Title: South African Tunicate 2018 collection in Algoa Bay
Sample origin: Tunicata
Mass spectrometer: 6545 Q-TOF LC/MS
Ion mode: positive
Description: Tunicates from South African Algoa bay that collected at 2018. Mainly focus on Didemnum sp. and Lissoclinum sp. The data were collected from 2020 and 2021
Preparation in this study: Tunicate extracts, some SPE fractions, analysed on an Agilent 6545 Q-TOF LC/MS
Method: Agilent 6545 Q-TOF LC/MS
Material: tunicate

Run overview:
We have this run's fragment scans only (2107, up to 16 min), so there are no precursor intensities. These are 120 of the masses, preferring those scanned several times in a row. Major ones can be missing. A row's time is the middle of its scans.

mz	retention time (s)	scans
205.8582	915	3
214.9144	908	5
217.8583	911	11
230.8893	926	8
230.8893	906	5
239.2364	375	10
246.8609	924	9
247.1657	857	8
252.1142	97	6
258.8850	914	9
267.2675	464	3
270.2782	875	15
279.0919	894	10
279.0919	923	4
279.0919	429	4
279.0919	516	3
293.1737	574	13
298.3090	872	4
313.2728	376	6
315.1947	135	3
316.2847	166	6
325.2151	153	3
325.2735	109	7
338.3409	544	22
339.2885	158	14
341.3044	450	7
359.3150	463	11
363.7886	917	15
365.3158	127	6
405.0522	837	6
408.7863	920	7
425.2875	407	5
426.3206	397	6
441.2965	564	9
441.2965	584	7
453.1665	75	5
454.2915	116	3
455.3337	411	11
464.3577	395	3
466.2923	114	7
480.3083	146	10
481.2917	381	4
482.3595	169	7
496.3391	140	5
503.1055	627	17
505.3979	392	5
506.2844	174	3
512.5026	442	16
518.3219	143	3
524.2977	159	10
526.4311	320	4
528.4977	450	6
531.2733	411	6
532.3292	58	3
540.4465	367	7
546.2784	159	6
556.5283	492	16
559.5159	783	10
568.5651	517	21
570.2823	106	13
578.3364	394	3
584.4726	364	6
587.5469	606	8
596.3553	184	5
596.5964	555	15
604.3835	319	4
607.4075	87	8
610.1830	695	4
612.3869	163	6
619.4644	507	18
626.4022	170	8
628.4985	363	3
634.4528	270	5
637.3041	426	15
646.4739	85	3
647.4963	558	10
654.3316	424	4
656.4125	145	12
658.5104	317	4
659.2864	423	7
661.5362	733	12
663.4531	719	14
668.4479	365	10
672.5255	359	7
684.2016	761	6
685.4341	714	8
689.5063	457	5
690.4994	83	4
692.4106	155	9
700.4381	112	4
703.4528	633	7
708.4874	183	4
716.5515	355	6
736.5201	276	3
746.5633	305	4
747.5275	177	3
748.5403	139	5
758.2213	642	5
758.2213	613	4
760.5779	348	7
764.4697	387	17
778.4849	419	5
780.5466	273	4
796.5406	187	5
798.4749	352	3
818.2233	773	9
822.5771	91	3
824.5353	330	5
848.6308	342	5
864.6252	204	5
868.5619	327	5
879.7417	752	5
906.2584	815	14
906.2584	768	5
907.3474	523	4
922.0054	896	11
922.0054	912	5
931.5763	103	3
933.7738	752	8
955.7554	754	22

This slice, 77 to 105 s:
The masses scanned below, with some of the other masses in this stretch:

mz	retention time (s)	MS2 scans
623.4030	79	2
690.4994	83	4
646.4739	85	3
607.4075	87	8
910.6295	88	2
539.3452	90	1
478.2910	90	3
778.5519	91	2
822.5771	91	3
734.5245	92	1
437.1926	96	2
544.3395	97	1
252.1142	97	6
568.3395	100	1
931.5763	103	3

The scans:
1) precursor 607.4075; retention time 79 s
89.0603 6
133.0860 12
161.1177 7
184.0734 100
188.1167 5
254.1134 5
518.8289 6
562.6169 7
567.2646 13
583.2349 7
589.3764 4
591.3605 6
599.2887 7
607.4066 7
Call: Tentatively the lipid PC 22:2 (C30H56NO8P, [M+NH4]+). Confidence 0.66.

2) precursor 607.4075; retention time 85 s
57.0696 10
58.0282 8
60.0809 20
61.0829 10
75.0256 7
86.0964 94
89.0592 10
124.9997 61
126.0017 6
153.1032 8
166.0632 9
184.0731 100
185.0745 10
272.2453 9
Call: Probably PC 22:2, C30H56NO8P, as [M+NH4]+. Confidence 0.86.

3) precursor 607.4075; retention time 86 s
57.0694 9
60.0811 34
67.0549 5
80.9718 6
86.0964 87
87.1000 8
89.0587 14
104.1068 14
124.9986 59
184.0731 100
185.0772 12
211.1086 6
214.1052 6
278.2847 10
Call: Probably PC 22:2, C30H56NO8P, as [M+NH4]+. Confidence 0.87.

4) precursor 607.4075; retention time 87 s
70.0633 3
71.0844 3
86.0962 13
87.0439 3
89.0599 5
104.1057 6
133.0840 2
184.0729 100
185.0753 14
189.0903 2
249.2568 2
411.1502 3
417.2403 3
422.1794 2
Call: Probably PC 22:2, C30H56NO8P, as [M+NH4]+. Confidence 0.75.

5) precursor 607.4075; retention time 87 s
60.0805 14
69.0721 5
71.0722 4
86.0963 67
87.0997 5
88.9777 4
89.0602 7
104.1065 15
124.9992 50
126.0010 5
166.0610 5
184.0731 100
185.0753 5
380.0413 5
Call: Probably PC 22:2, C30H56NO8P, as [M+NH4]+. Confidence 0.88.

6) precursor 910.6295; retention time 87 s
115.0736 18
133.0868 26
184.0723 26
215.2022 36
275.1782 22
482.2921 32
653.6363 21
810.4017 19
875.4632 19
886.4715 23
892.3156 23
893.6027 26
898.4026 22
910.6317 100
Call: Level 3: PC 46:10 | C54H88NO8P | [M+H]+.

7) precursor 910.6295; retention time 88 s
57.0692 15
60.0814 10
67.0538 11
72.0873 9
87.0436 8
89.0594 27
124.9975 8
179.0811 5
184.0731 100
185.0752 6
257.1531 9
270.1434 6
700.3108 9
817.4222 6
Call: PC 46:10, C54H88NO8P, [M+H]+; phosphatidylcholine by its class-specific fragments.

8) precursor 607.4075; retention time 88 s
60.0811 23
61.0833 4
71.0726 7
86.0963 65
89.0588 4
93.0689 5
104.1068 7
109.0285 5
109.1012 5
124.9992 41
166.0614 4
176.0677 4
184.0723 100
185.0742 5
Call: Probably PC 22:2, C30H56NO8P, as [M+NH4]+. Confidence 0.87.

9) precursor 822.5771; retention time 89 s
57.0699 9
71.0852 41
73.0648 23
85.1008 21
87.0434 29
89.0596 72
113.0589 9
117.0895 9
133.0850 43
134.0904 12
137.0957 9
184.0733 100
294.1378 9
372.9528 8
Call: Fragments with one fitting formula: 89.0596 C4H9O2+, 87.0434 C4H7O2+, 85.1008 C6H13+, 71.0852 C5H11+, 57.0699 C4H9+. Commonly read as 89.0596 (polyethylene glycol unit), though other structures fit.

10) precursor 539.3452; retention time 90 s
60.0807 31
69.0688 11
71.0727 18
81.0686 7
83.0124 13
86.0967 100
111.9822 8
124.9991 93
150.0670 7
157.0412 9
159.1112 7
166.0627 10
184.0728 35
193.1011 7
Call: Tentatively the lipid PC 17:1 (C25H48NO8P, [M+NH4]+). Confidence 0.61.

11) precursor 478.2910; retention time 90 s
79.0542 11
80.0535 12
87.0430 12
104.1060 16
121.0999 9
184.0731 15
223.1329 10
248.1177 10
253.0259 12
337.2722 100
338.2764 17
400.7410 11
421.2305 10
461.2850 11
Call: Tentative composition C23H45NO7P+. Confidence 0.67. Class: Glycerophospholipids.

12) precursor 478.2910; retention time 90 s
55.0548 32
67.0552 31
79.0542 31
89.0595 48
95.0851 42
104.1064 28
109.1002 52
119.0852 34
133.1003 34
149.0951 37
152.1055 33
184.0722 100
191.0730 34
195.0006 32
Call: Lipid: LPC 15:2 (C23H44NO7P, [M+H]+).

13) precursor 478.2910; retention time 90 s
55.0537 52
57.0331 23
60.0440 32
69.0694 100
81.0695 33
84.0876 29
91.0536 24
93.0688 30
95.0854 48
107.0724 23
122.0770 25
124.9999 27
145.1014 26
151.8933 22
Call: Fragments with one fitting formula: 95.0854 C7H11+, 81.0695 C6H9+, 69.0694 C5H9+, 60.0440 C2H6NO+, 55.0537 C4H7+.

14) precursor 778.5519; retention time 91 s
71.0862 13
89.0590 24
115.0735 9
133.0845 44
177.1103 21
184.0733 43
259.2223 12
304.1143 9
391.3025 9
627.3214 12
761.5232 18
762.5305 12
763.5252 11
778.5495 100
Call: Precursor loses NH3 to 761.5232. Fragments with one fitting formula: 89.0590 C4H9O2+, 71.0862 C5H11+. Commonly read as 89.0590 (polyethylene glycol unit), though other structures fit.

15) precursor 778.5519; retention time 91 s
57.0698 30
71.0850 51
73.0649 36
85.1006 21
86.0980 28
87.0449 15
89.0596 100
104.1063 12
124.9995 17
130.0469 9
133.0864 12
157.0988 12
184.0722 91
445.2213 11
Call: Fragments with one fitting formula: 89.0596 C4H9O2+, 85.1006 C6H13+, 73.0649 C4H9O+, 71.0850 C5H11+, 57.0698 C4H9+. Commonly read as 89.0596 (polyethylene glycol unit), though other structures fit.

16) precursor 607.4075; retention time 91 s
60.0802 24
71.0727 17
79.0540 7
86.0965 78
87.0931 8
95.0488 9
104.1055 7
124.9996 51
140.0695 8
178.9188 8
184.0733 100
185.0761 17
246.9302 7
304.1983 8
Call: Probably PC 22:2, C30H56NO8P, as [M+NH4]+. Confidence 0.86.

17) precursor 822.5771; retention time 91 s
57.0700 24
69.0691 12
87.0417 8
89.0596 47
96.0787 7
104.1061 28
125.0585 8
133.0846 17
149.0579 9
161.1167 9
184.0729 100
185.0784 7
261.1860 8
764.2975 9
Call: Fragments with one fitting formula: 104.1061 C5H14NO+, 89.0596 C4H9O2+, 69.0691 C5H9+, 57.0700 C4H9+. Commonly read as 104.1061 (choline), 89.0596 (polyethylene glycol unit), though other structures fit.

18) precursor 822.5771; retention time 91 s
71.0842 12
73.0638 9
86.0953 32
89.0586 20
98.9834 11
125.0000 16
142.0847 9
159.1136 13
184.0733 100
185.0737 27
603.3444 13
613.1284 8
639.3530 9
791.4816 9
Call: Unknown.

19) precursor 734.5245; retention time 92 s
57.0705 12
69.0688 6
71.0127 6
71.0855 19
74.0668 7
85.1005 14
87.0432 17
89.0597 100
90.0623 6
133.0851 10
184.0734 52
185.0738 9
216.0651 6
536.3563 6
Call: Fragments with one fitting formula: 89.0597 C4H9O2+, 87.0432 C4H7O2+, 85.1005 C6H13+, 71.0855 C5H11+, 57.0705 C4H9+. Commonly read as 89.0597 (polyethylene glycol unit), though other structures fit.

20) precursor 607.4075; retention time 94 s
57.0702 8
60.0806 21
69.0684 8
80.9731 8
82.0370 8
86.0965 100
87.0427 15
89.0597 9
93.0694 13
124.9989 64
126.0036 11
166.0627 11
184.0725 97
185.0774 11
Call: Probably PC 22:2, C30H56NO8P, as [M+NH4]+. Confidence 0.86.

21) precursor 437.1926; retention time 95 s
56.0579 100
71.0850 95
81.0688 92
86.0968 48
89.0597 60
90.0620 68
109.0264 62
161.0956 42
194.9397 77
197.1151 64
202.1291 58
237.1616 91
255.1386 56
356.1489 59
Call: Fragments with one fitting formula: 89.0597 C4H9O2+, 86.0968 C5H12N+, 71.0850 C5H11+. Commonly read as 89.0597 (polyethylene glycol unit), though other structures fit.

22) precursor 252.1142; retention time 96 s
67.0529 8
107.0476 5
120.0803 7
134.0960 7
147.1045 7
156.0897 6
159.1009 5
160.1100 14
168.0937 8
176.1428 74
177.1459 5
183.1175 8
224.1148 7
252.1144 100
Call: Composition C14H19ClNO+; not identified further. May be an in-source fragment. Confidence 0.98.

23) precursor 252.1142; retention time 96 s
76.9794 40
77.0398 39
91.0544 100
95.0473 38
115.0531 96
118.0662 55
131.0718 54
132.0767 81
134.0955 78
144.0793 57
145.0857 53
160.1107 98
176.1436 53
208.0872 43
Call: Tentative composition C13H19NO2P+. This scan alone may not settle the call.

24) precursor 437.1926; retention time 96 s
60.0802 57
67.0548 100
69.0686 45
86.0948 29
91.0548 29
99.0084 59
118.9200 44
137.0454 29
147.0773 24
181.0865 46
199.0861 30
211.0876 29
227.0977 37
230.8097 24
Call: Fragments with one fitting formula: 99.0084 C4H3O3+, 91.0548 C7H7+, 67.0548 C5H7+, 60.0802 C3H10N+. Commonly read as 91.0548 (benzyl or tropylium), though other structures fit.

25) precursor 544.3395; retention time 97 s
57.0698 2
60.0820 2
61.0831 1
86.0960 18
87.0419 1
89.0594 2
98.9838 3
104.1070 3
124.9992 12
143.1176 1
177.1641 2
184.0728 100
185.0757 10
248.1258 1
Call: LPC 20:4, C28H50NO7P, [M+H]+; lysophosphatidylcholine by its class-specific fragments. Double-bond position and branching are not determined.

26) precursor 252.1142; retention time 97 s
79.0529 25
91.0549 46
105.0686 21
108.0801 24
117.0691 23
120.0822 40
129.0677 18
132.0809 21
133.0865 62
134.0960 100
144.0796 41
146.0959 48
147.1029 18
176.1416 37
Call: Tentative composition C13H19NO2P+. This scan alone may not settle the call.

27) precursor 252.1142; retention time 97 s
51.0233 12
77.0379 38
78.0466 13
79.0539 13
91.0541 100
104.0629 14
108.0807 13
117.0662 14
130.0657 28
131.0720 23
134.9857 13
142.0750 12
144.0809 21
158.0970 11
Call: Tentative composition C13H19NO2P+. This scan alone may not settle the call.

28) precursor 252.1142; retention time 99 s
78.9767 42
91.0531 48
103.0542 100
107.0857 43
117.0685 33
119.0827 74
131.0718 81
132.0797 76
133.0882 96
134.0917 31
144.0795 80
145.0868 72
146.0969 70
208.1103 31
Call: Tentative composition C13H19NO2P+. This scan alone may not settle the call.

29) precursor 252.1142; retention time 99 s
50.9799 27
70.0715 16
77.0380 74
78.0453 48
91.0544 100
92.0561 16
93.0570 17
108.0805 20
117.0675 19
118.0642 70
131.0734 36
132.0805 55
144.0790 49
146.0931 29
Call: Tentative composition C13H19NO2P+. This scan alone may not settle the call.

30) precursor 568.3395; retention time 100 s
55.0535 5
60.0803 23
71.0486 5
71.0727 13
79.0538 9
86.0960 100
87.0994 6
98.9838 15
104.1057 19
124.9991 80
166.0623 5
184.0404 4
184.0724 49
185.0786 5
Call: Tentatively the lipid LPC 22:6 (C30H50NO7P, [M+H]+). Confidence 0.52.

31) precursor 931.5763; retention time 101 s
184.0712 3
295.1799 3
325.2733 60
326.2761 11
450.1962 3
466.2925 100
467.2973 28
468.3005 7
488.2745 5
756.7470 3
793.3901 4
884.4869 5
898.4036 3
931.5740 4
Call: Tentative composition C44H89N2O14P2+. Confidence 0.81. Class: Glycerophospholipids.

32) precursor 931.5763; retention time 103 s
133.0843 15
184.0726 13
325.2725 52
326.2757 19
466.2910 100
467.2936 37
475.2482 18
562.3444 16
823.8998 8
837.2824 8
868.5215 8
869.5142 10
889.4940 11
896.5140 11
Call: Tentative composition C44H89N2O14P2+. This scan alone may not settle the call. Confidence 0.79.

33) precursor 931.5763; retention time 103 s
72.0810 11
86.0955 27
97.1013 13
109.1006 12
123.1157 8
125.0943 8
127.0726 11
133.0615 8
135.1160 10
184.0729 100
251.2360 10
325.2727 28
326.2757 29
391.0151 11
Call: Tentatively the lipid LPE 17:1 (C22H44NO7P, [2M+H]+). Another ion of the same compound would help confirm this. Confidence 0.64.

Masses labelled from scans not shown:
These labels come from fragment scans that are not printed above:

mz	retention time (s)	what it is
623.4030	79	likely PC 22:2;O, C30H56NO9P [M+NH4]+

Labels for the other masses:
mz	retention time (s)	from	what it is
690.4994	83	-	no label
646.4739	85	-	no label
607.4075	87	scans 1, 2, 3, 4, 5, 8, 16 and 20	likely PC 22:2, C30H56NO8P [M+NH4]+
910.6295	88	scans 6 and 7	PC 46:10, C54H88NO8P [M+H]+
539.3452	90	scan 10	tentatively PC 17:1, C25H48NO8P [M+NH4]+
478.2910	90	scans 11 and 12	LPC 15:2, C23H44NO7P [M+H]+
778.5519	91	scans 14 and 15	no label
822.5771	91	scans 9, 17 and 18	no label
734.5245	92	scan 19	no label
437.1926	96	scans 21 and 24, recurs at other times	no label (perhaps background, or a peak's tail)
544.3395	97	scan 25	LPC 20:4, C28H50NO7P [M+H]+
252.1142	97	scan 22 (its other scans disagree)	probably C14H19ClNO+
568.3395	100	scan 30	tentatively LPC 22:6, C30H50NO7P [M+H]+
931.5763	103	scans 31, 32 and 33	tentatively LPE 17:1, C22H44NO7P [2M+H]+